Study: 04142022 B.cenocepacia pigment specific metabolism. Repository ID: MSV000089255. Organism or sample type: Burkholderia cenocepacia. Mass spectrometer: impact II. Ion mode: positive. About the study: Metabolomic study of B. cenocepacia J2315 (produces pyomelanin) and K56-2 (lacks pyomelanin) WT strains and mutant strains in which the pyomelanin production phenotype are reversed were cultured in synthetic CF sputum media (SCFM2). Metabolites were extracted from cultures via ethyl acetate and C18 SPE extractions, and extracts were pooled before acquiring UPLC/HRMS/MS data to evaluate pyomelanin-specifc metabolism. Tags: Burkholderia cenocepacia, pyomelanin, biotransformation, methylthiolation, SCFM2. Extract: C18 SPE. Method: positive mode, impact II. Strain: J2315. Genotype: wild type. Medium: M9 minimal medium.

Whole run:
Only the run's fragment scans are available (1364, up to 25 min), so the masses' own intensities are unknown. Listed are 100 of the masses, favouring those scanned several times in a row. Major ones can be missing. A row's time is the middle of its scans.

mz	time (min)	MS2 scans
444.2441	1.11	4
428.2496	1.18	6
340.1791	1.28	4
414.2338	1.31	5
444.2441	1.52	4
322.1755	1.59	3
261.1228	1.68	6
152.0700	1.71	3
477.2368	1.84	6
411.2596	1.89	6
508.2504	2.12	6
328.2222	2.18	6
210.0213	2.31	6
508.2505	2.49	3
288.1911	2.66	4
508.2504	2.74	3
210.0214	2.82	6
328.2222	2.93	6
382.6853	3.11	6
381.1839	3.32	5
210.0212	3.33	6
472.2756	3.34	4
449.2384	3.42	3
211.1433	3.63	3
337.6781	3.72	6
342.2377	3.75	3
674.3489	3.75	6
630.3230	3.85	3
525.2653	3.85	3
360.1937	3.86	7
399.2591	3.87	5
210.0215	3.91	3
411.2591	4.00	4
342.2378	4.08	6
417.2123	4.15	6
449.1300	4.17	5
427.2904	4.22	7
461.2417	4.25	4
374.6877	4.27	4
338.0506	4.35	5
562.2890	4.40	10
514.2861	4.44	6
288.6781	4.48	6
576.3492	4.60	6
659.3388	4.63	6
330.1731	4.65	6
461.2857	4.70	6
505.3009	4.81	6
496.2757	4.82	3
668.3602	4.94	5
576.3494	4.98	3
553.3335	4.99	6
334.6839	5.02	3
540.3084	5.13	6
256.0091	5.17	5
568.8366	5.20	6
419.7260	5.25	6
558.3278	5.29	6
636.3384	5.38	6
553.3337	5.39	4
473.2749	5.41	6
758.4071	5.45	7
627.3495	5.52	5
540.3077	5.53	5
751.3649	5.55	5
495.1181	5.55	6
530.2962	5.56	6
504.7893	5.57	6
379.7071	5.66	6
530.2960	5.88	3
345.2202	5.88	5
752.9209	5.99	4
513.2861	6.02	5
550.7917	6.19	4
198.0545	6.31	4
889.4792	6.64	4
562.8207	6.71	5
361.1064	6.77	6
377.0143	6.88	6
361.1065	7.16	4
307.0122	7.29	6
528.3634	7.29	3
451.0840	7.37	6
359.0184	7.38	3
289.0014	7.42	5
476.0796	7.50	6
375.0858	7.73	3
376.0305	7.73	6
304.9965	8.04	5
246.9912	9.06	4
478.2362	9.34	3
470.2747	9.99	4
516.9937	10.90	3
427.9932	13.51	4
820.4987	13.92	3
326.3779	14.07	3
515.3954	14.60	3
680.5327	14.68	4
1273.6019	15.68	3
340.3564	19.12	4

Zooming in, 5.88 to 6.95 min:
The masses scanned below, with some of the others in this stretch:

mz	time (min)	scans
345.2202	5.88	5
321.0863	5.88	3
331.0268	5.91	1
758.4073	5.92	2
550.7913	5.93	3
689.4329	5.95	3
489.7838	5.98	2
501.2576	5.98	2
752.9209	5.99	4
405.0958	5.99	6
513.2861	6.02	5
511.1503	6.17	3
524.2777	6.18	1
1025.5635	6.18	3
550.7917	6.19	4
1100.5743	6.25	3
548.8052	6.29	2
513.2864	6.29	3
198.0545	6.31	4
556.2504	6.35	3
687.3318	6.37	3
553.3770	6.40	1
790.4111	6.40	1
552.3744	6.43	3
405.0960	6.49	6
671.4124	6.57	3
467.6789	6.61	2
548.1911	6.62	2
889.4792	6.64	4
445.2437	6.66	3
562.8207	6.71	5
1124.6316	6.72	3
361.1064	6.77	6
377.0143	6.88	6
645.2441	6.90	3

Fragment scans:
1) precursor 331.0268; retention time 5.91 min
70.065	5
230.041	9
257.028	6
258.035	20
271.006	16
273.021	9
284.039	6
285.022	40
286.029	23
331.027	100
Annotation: Losses from the precursor: C2H4O2 to 271.006. Fragments with one fitting formula: 70.065 C4H8N+. Formula: undetermined. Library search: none.

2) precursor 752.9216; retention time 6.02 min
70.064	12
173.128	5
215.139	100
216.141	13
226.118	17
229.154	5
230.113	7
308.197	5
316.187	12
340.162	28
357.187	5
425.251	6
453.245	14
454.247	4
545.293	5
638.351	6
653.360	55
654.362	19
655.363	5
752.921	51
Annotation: Fragments with one fitting formula: 173.128 C8H17N2O2+, 70.064 C4H8N+. Formula: undetermined. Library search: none.

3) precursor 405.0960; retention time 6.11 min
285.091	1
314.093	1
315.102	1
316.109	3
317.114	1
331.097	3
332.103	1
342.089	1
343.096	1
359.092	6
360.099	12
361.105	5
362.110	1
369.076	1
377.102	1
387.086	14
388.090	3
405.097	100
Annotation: Composition C23H17O7+; not identified further.
Annotated peaks:
- 285.091 C20H13O2+ loss of C3H4O5
- 315.102 C21H15O3+ loss of C2H2O4
- 316.109 C21H16O3+•
- 331.097 C21H15O4+ loss of C2H2O3
- 343.096 C22H15O4+ loss of CH2O3
- 359.092 C22H15O5+ loss of CH2O2
- 360.099 C22H16O5+•
- 369.076 C23H13O5+ loss of 2 H2O
- 377.102 C22H17O6+ loss of CO
- 387.086 C23H15O6+ loss of H2O
- 405.097 C23H17O7+ (precursor)

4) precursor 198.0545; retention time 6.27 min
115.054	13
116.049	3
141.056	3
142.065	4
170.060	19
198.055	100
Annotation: Ion C12H8NO2+, likely [M+H]+ of C12H7NO2; structure open.
Annotated peaks:
- 115.054 C9H7+ loss of C3HNO2
- 116.049 C8H6N+ loss of C4H2O2
- 141.056 C10H7N+•
- 142.065 C10H8N+ loss of C2O2
- 170.060 C11H8NO+ loss of CO
- 198.055 C12H8NO2+ (precursor)

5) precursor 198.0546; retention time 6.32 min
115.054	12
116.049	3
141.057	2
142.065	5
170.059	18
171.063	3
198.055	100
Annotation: Ion C12H8NO2+, likely [M+H]+ of C12H7NO2; structure open.
Chance of each structure for C12H7NO2 [M+H]+:
- 3H-Phenoxazin-3-one, O=c1ccc2nc3ccccc3oc-2c1 0.19
- something else 0.81
Annotated peaks:
- 115.054 C9H7+ loss of C3HNO2
- 116.049 C8H6N+ loss of C4H2O2
- 142.065 C10H8N+ loss of C2O2
- 170.059 C11H8NO+ loss of CO
- 198.055 C12H8NO2+ (precursor)

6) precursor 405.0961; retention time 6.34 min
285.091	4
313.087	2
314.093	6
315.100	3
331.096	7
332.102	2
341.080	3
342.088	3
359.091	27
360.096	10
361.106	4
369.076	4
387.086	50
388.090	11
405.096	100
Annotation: Composition C23H17O7+; not identified further.
Annotated peaks:
- 285.091 C20H13O2+ loss of C3H4O5
- 314.093 C21H14O3+•
- 315.100 C21H15O3+ loss of C2H2O4
- 331.096 C21H15O4+ loss of C2H2O3
- 341.080 C22H13O4+ loss of CH2O2 + H2O
- 359.091 C22H15O5+ loss of CH2O2
- 361.106 C22H17O5+ loss of CO2
- 369.076 C23H13O5+ loss of 2 H2O
- 387.086 C23H15O6+ loss of H2O
- 405.096 C23H17O7+ (precursor)

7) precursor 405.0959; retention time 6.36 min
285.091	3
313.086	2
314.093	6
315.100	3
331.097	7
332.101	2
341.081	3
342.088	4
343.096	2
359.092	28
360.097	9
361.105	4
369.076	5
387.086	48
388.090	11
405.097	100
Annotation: Composition C23H17O7+; not identified further.
Annotated peaks:
- 285.091 C20H13O2+ loss of C3H4O5
- 313.086 C21H13O3+ loss of C2H4O4
- 314.093 C21H14O3+•
- 315.100 C21H15O3+ loss of C2H2O4
- 331.097 C21H15O4+ loss of C2H2O3
- 341.081 C22H13O4+ loss of CH2O2 + H2O
- 343.096 C22H15O4+ loss of CH2O3
- 359.092 C22H15O5+ loss of CH2O2
- 361.105 C22H17O5+ loss of CO2
- 369.076 C23H13O5+ loss of 2 H2O
- 387.086 C23H15O6+ loss of H2O
- 405.097 C23H17O7+ (precursor)

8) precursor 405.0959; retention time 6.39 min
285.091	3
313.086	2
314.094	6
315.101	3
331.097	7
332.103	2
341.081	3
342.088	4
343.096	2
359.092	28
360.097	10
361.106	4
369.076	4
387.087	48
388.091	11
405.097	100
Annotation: Composition C23H17O7+; not identified further.
Annotated peaks:
- 285.091 C20H13O2+ loss of C3H4O5
- 313.086 C21H13O3+ loss of C2H4O4
- 314.094 C21H14O3+•
- 315.101 C21H15O3+ loss of C2H2O4
- 331.097 C21H15O4+ loss of C2H2O3
- 343.096 C22H15O4+ loss of CH2O3
- 359.092 C22H15O5+ loss of CH2O2
- 361.106 C22H17O5+ loss of CO2
- 369.076 C23H13O5+ loss of 2 H2O
- 387.087 C23H15O6+ loss of H2O
- 405.097 C23H17O7+ (precursor)

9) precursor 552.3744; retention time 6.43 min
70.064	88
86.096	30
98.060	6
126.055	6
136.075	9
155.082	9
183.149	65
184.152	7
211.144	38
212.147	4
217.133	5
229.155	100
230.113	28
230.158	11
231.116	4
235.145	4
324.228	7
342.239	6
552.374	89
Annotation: Ion C28H50N5O6+, likely [M+H]+ of C28H49N5O6; structure open. Likely class: Carboxylic acids and derivatives.
Chance of each structure for C28H49N5O6 [M+H]+:
- CC(C)CC(N)C(=O)N1CCCC1C(=O)NC(CC(C)C)C(=O)N1CCCC1C(=O)NC(CC(C)C)C(=O)O 0.23
- CCC(C)C(N)C(=O)N1CCCC1C(=O)NC(C(=O)N1CCCC1C(=O)NC(C(=O)O)C(C)CC)C(C)CC (in silico) 0.08
- something else 0.69
Annotated peaks:
- 70.064 C4H8N+
- 86.096 C5H12N+
- 98.060 C5H8NO+
- 126.055 C6H8NO2+
- 136.075 C8H10NO+
- 155.082 C7H11N2O2+
- 183.149 C10H19N2O+
- 211.144 C11H19N2O2+
- 217.133 C13H17N2O+
- 229.155 C11H21N2O3+
- 230.113 C9H16N3O4+
- 552.374 C28H50N5O6+ (precursor)

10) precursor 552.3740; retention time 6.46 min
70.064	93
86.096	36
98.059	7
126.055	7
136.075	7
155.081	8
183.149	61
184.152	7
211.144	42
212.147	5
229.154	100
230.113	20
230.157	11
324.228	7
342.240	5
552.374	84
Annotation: Ion C28H50N5O6+, likely [M+H]+ of C28H49N5O6; structure open. Likely class: Carboxylic acids and derivatives.
Chance of each structure for C28H49N5O6 [M+H]+:
- CC(C)CC(N)C(=O)N1CCCC1C(=O)NC(CC(C)C)C(=O)N1CCCC1C(=O)NC(CC(C)C)C(=O)O 0.23
- CCC(C)C(N)C(=O)N1CCCC1C(=O)NC(C(=O)N1CCCC1C(=O)NC(C(=O)O)C(C)CC)C(C)CC (in silico) 0.08
- something else 0.69
Annotated peaks:
- 70.064 C4H8N+
- 86.096 C5H12N+
- 98.059 C5H8NO+
- 126.055 C6H8NO2+
- 136.075 C8H10NO+
- 155.081 C7H11N2O2+
- 183.149 C10H19N2O+
- 211.144 C11H19N2O2+
- 229.154 C11H21N2O3+
- 230.113 C9H16N3O4+
- 552.374 C28H50N5O6+ (precursor)

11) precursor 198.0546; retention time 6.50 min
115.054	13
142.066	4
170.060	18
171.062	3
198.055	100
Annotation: Ion C12H8NO2+, likely [M+H]+ of C12H7NO2; structure open.
Annotated peaks:
- 115.054 C9H7+ loss of C3HNO2
- 170.060 C11H8NO+ loss of CO
- 198.055 C12H8NO2+ (precursor)

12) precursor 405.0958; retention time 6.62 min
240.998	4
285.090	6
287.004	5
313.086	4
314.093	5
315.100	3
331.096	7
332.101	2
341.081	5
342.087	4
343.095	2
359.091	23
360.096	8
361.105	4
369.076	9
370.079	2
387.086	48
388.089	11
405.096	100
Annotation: Composition C23H17O7+; not identified further.
Annotated peaks:
- 285.090 C20H13O2+ loss of C3H4O5
- 313.086 C21H13O3+ loss of C2H4O4
- 314.093 C21H14O3+•
- 315.100 C21H15O3+ loss of C2H2O4
- 331.096 C21H15O4+ loss of C2H2O3
- 341.081 C22H13O4+ loss of CH2O2 + H2O
- 343.095 C22H15O4+ loss of CH2O3
- 359.091 C22H15O5+ loss of CH2O2
- 361.105 C22H17O5+ loss of CO2
- 369.076 C23H13O5+ loss of 2 H2O
- 387.086 C23H15O6+ loss of H2O
- 405.096 C23H17O7+ (precursor)

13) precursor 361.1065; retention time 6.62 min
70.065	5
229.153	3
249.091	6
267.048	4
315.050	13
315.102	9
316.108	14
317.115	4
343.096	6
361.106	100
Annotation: Losses from the precursor: H2O to 343.096, CO2 to 317.115. Fragments with one fitting formula: 70.065 C4H8N+. Often a marker: 70.065 (proline immonium); isomers are possible. Formula: undetermined. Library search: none.

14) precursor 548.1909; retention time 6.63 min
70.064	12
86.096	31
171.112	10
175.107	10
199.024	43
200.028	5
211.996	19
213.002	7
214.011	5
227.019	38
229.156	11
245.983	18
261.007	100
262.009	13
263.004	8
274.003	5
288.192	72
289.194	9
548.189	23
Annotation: Fragments with one fitting formula: 171.112 C8H15N2O2+, 86.096 C5H12N+, 70.064 C4H8N+. Often a marker: 86.096 (leucine or isoleucine immonium); isomers are possible. Formula: undetermined. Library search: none.

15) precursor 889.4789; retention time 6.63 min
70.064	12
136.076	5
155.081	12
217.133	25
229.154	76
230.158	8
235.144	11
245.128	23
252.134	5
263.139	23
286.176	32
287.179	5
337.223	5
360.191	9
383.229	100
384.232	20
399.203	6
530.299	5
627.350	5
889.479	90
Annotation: Tentatively CCC(C)C(NC(=O)C1CCCN1C(=O)CNC(=O)C1CCCN1C(=O)C(Cc1ccccc1)NC(=O)C1CCCN1C(=O)C(Cc1ccc(O)cc1)NC(=O)C(N)C(C)C)C(=O)O or a related isomer (C46H64N8O10, [M+H]+). Likely class: Carboxylic acids and derivatives.
Chance of each structure for C46H64N8O10 [M+H]+:
- CCC(C)C(NC(=O)C1CCCN1C(=O)CNC(=O)C1CCCN1C(=O)C(Cc1ccccc1)NC(=O)C1CCCN1C(=O)C(Cc1ccc(O)cc1)NC(=O)C(N)C(C)C)C(=O)O 0.38
- something else 0.62
Annotated peaks:
- 70.064 C4H8N+
- 136.076 C8H10NO+
- 155.081 C7H11N2O2+
- 217.133 C13H17N2O+
- 229.154 C11H21N2O3+
- 235.144 C13H19N2O2+
- 245.128 C14H17N2O2+
- 252.134 C12H18N3O3+
- 263.139 C14H19N2O3+
- 337.223 C17H29N4O3+
- 889.479 C46H65N8O10+ (precursor)

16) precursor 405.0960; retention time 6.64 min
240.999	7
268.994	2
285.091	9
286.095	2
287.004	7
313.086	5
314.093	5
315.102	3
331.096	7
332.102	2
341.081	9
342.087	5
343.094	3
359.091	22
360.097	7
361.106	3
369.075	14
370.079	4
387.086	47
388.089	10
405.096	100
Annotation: Ion C23H17O7+, likely [M+H]+ of C23H16O7; structure open.
Annotated peaks:
- 285.091 C20H13O2+ loss of C3H4O5
- 313.086 C21H13O3+ loss of C2H4O4
- 314.093 C21H14O3+•
- 331.096 C21H15O4+ loss of C2H2O3
- 341.081 C22H13O4+ loss of CH2O2 + H2O
- 342.087 C22H14O4+•
- 343.094 C22H15O4+ loss of CH2O3
- 359.091 C22H15O5+ loss of CH2O2
- 361.106 C22H17O5+ loss of CO2
- 369.075 C23H13O5+ loss of 2 H2O
- 387.086 C23H15O6+ loss of H2O
- 405.096 C23H17O7+ (precursor)

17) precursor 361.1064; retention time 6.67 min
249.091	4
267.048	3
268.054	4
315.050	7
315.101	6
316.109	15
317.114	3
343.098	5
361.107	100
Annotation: Ion C22H17O5+, likely [M+H]+ of C22H16O5; structure open.
Chance of each structure for C22H16O5 [M+H]+:
- Cc1ccc2c(c1C)C(=O)OC21c2ccc(O)cc2Oc2cc(O)ccc21 0.04
- CC1C=CC2=C(C=C1)C1(OC2=O)c2ccc(O)cc2Oc2cc(O)ccc21 0.04
- Cc1c(O)ccc2c1Oc1c(ccc(O)c1C)C21OC(=O)c2ccccc21 0.04
- Cc1cc2c(cc1C)C1(OC2=O)c2ccc(O)cc2Oc2cc(O)ccc21 0.04
- CCc1ccc2c(c1)C1(OC2=O)c2ccc(O)cc2Oc2cc(O)ccc21 0.03
- something else 0.81
Annotated peaks:
- 249.091 C17H13O2+ loss of C5H4O3
- 315.101 C21H15O3+ loss of CH2O2
- 316.109 C21H16O3+•
- 361.107 C22H17O5+ (precursor)

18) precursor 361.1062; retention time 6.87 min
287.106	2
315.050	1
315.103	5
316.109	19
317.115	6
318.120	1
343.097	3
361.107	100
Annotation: Ion C22H17O5+, likely [M+H]+ of C22H16O5; structure open.
Chance of each structure for C22H16O5 [M+H]+:
- Cc1ccc2c(c1C)C(=O)OC21c2ccc(O)cc2Oc2cc(O)ccc21 0.09
- CC1C=CC2=C(C=C1)C1(OC2=O)c2ccc(O)cc2Oc2cc(O)ccc21 0.05
- Cc1c(O)ccc2c1Oc1c(ccc(O)c1C)C21OC(=O)c2ccccc21 0.05
- Cc1cc2c(cc1C)C1(OC2=O)c2ccc(O)cc2Oc2cc(O)ccc21 0.04
- CCc1ccc2c(c1)C1(OC2=O)c2ccc(O)cc2Oc2cc(O)ccc21 0.03
- something else 0.74
Annotated peaks:
- 287.106 C20H15O2+ loss of C2H2O3
- 316.109 C21H16O3+•
- 361.107 C22H17O5+ (precursor)

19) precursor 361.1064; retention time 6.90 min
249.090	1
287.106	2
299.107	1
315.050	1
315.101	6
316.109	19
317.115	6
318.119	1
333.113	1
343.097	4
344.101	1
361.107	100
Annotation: Composition C22H17O5+; not identified further.
Annotated peaks:
- 249.090 C17H13O2+ loss of C5H4O3
- 287.106 C20H15O2+ loss of C2H2O3
- 299.107 C21H15O2+ loss of CH2O3
- 315.101 C21H15O3+ loss of CH2O2
- 316.109 C21H16O3+•
- 343.097 C22H15O4+ loss of H2O
- 361.107 C22H17O5+ (precursor)

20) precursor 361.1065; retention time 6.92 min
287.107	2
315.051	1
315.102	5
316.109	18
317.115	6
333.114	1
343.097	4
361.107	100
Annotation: Composition C22H17O5+; not identified further.
Annotated peaks:
- 287.107 C20H15O2+ loss of C2H2O3
- 315.102 C21H15O3+ loss of CH2O2
- 316.109 C21H16O3+•
- 343.097 C22H15O4+ loss of H2O
- 361.107 C22H17O5+ (precursor)

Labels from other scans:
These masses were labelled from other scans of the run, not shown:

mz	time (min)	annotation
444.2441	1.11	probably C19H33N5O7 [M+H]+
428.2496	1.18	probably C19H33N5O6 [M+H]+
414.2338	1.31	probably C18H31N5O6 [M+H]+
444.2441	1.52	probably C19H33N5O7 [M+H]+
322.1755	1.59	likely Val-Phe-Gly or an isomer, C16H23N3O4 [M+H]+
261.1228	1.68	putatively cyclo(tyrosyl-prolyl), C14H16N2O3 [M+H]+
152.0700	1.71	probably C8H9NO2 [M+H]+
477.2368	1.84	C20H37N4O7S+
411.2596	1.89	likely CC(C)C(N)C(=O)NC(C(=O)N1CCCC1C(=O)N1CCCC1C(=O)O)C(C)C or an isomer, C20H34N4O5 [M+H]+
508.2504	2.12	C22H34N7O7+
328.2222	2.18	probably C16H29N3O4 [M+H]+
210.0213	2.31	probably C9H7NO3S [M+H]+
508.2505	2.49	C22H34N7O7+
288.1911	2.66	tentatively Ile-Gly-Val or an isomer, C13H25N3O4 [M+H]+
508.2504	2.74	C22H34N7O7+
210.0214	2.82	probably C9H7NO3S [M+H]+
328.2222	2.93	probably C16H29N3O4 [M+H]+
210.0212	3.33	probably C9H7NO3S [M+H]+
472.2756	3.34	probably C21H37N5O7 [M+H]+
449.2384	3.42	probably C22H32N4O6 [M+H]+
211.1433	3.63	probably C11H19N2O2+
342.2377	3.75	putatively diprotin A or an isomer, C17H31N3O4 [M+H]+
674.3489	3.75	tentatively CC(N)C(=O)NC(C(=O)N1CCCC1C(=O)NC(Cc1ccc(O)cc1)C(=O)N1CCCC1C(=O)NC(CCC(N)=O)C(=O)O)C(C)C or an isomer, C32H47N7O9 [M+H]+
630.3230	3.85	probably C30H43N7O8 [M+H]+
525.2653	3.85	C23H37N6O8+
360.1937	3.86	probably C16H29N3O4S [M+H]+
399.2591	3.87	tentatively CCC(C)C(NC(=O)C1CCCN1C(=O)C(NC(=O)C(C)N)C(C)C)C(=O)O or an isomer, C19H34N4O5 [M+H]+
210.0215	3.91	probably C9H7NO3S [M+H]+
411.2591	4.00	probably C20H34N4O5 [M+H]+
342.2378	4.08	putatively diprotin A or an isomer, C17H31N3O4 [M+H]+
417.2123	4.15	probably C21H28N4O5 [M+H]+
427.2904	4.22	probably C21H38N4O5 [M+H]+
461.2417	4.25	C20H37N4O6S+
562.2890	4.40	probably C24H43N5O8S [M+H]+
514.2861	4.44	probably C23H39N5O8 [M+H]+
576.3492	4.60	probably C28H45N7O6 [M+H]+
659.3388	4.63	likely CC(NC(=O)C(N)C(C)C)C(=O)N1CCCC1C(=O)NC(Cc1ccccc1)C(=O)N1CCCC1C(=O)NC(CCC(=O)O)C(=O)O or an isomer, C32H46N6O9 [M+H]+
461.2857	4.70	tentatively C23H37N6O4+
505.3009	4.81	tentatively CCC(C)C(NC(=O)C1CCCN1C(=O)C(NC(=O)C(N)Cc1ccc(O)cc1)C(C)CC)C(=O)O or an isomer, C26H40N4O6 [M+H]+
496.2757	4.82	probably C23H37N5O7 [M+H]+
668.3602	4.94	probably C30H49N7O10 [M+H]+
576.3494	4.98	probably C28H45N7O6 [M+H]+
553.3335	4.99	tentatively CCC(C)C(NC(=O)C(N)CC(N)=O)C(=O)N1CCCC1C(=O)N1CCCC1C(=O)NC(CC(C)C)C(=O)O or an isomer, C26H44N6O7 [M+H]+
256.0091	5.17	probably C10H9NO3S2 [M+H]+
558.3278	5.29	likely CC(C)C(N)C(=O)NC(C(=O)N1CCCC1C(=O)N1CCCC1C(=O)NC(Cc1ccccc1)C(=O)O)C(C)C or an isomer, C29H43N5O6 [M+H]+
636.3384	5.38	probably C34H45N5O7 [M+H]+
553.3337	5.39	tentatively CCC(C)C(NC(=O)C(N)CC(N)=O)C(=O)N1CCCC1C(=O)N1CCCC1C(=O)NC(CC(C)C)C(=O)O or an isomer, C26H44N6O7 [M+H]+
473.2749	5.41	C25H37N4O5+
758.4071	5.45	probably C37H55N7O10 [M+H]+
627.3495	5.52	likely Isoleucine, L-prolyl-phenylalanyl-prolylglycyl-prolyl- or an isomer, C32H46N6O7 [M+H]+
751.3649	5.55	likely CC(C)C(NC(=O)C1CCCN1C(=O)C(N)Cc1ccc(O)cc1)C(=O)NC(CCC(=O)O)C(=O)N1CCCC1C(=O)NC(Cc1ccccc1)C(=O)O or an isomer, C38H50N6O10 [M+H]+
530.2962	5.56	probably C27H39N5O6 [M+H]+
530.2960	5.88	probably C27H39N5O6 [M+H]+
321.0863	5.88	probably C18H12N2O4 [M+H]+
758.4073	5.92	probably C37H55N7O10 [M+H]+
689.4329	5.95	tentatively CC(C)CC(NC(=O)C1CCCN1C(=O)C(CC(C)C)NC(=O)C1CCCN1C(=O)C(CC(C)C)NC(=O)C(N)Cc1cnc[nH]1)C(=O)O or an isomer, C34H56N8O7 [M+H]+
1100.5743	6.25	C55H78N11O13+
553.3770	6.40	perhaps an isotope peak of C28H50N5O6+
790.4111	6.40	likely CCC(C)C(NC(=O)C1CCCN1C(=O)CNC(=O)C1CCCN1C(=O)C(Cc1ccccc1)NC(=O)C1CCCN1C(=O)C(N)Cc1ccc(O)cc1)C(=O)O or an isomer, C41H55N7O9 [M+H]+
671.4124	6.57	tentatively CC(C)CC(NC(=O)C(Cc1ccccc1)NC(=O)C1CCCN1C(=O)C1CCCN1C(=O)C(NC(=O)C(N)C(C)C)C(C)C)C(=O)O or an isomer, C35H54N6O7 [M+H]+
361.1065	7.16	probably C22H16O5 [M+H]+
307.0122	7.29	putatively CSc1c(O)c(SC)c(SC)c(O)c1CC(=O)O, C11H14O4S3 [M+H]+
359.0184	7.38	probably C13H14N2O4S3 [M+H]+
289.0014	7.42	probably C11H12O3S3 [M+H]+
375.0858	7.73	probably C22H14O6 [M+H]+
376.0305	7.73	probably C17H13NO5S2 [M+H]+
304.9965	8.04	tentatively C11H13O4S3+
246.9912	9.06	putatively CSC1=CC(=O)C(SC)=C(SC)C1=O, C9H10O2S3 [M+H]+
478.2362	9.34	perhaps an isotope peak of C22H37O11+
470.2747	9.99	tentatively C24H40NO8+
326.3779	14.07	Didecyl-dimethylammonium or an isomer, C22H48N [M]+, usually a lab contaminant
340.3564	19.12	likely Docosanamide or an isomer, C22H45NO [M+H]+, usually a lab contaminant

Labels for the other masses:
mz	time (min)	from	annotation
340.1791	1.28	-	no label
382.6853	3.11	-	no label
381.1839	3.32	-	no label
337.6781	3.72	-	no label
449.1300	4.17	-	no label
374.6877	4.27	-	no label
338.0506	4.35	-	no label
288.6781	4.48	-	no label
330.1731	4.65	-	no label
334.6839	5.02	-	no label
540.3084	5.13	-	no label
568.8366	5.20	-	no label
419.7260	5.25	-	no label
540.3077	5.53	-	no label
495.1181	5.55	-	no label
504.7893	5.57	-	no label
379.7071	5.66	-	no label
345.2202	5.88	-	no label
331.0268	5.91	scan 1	no label
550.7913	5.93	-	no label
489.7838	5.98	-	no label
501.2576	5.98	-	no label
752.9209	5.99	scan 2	no label
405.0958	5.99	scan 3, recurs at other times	C23H17O7+ (perhaps background, or a peak's tail)
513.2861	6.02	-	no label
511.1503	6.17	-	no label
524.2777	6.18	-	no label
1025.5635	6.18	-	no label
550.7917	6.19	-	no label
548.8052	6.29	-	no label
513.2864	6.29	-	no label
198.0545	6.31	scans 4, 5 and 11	probably C12H7NO2 [M+H]+
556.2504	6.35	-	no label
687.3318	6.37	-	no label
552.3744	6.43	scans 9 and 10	probably C28H49N5O6 [M+H]+
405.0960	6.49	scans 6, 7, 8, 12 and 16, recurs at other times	probably C23H16O7 [M+H]+ (perhaps background, or a peak's tail)
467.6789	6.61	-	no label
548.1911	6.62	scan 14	no label
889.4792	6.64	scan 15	tentatively CCC(C)C(NC(=O)C1CCCN1C(=O)CNC(=O)C1CCCN1C(=O)C(Cc1ccccc1)NC(=O)C1CCCN1C(=O)C(Cc1ccc(O)cc1)NC(=O)C(N)C(C)C)C(=O)O or an isomer, C46H64N8O10 [M+H]+
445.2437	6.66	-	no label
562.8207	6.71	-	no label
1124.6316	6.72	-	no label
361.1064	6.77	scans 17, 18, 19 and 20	probably C22H16O5 [M+H]+
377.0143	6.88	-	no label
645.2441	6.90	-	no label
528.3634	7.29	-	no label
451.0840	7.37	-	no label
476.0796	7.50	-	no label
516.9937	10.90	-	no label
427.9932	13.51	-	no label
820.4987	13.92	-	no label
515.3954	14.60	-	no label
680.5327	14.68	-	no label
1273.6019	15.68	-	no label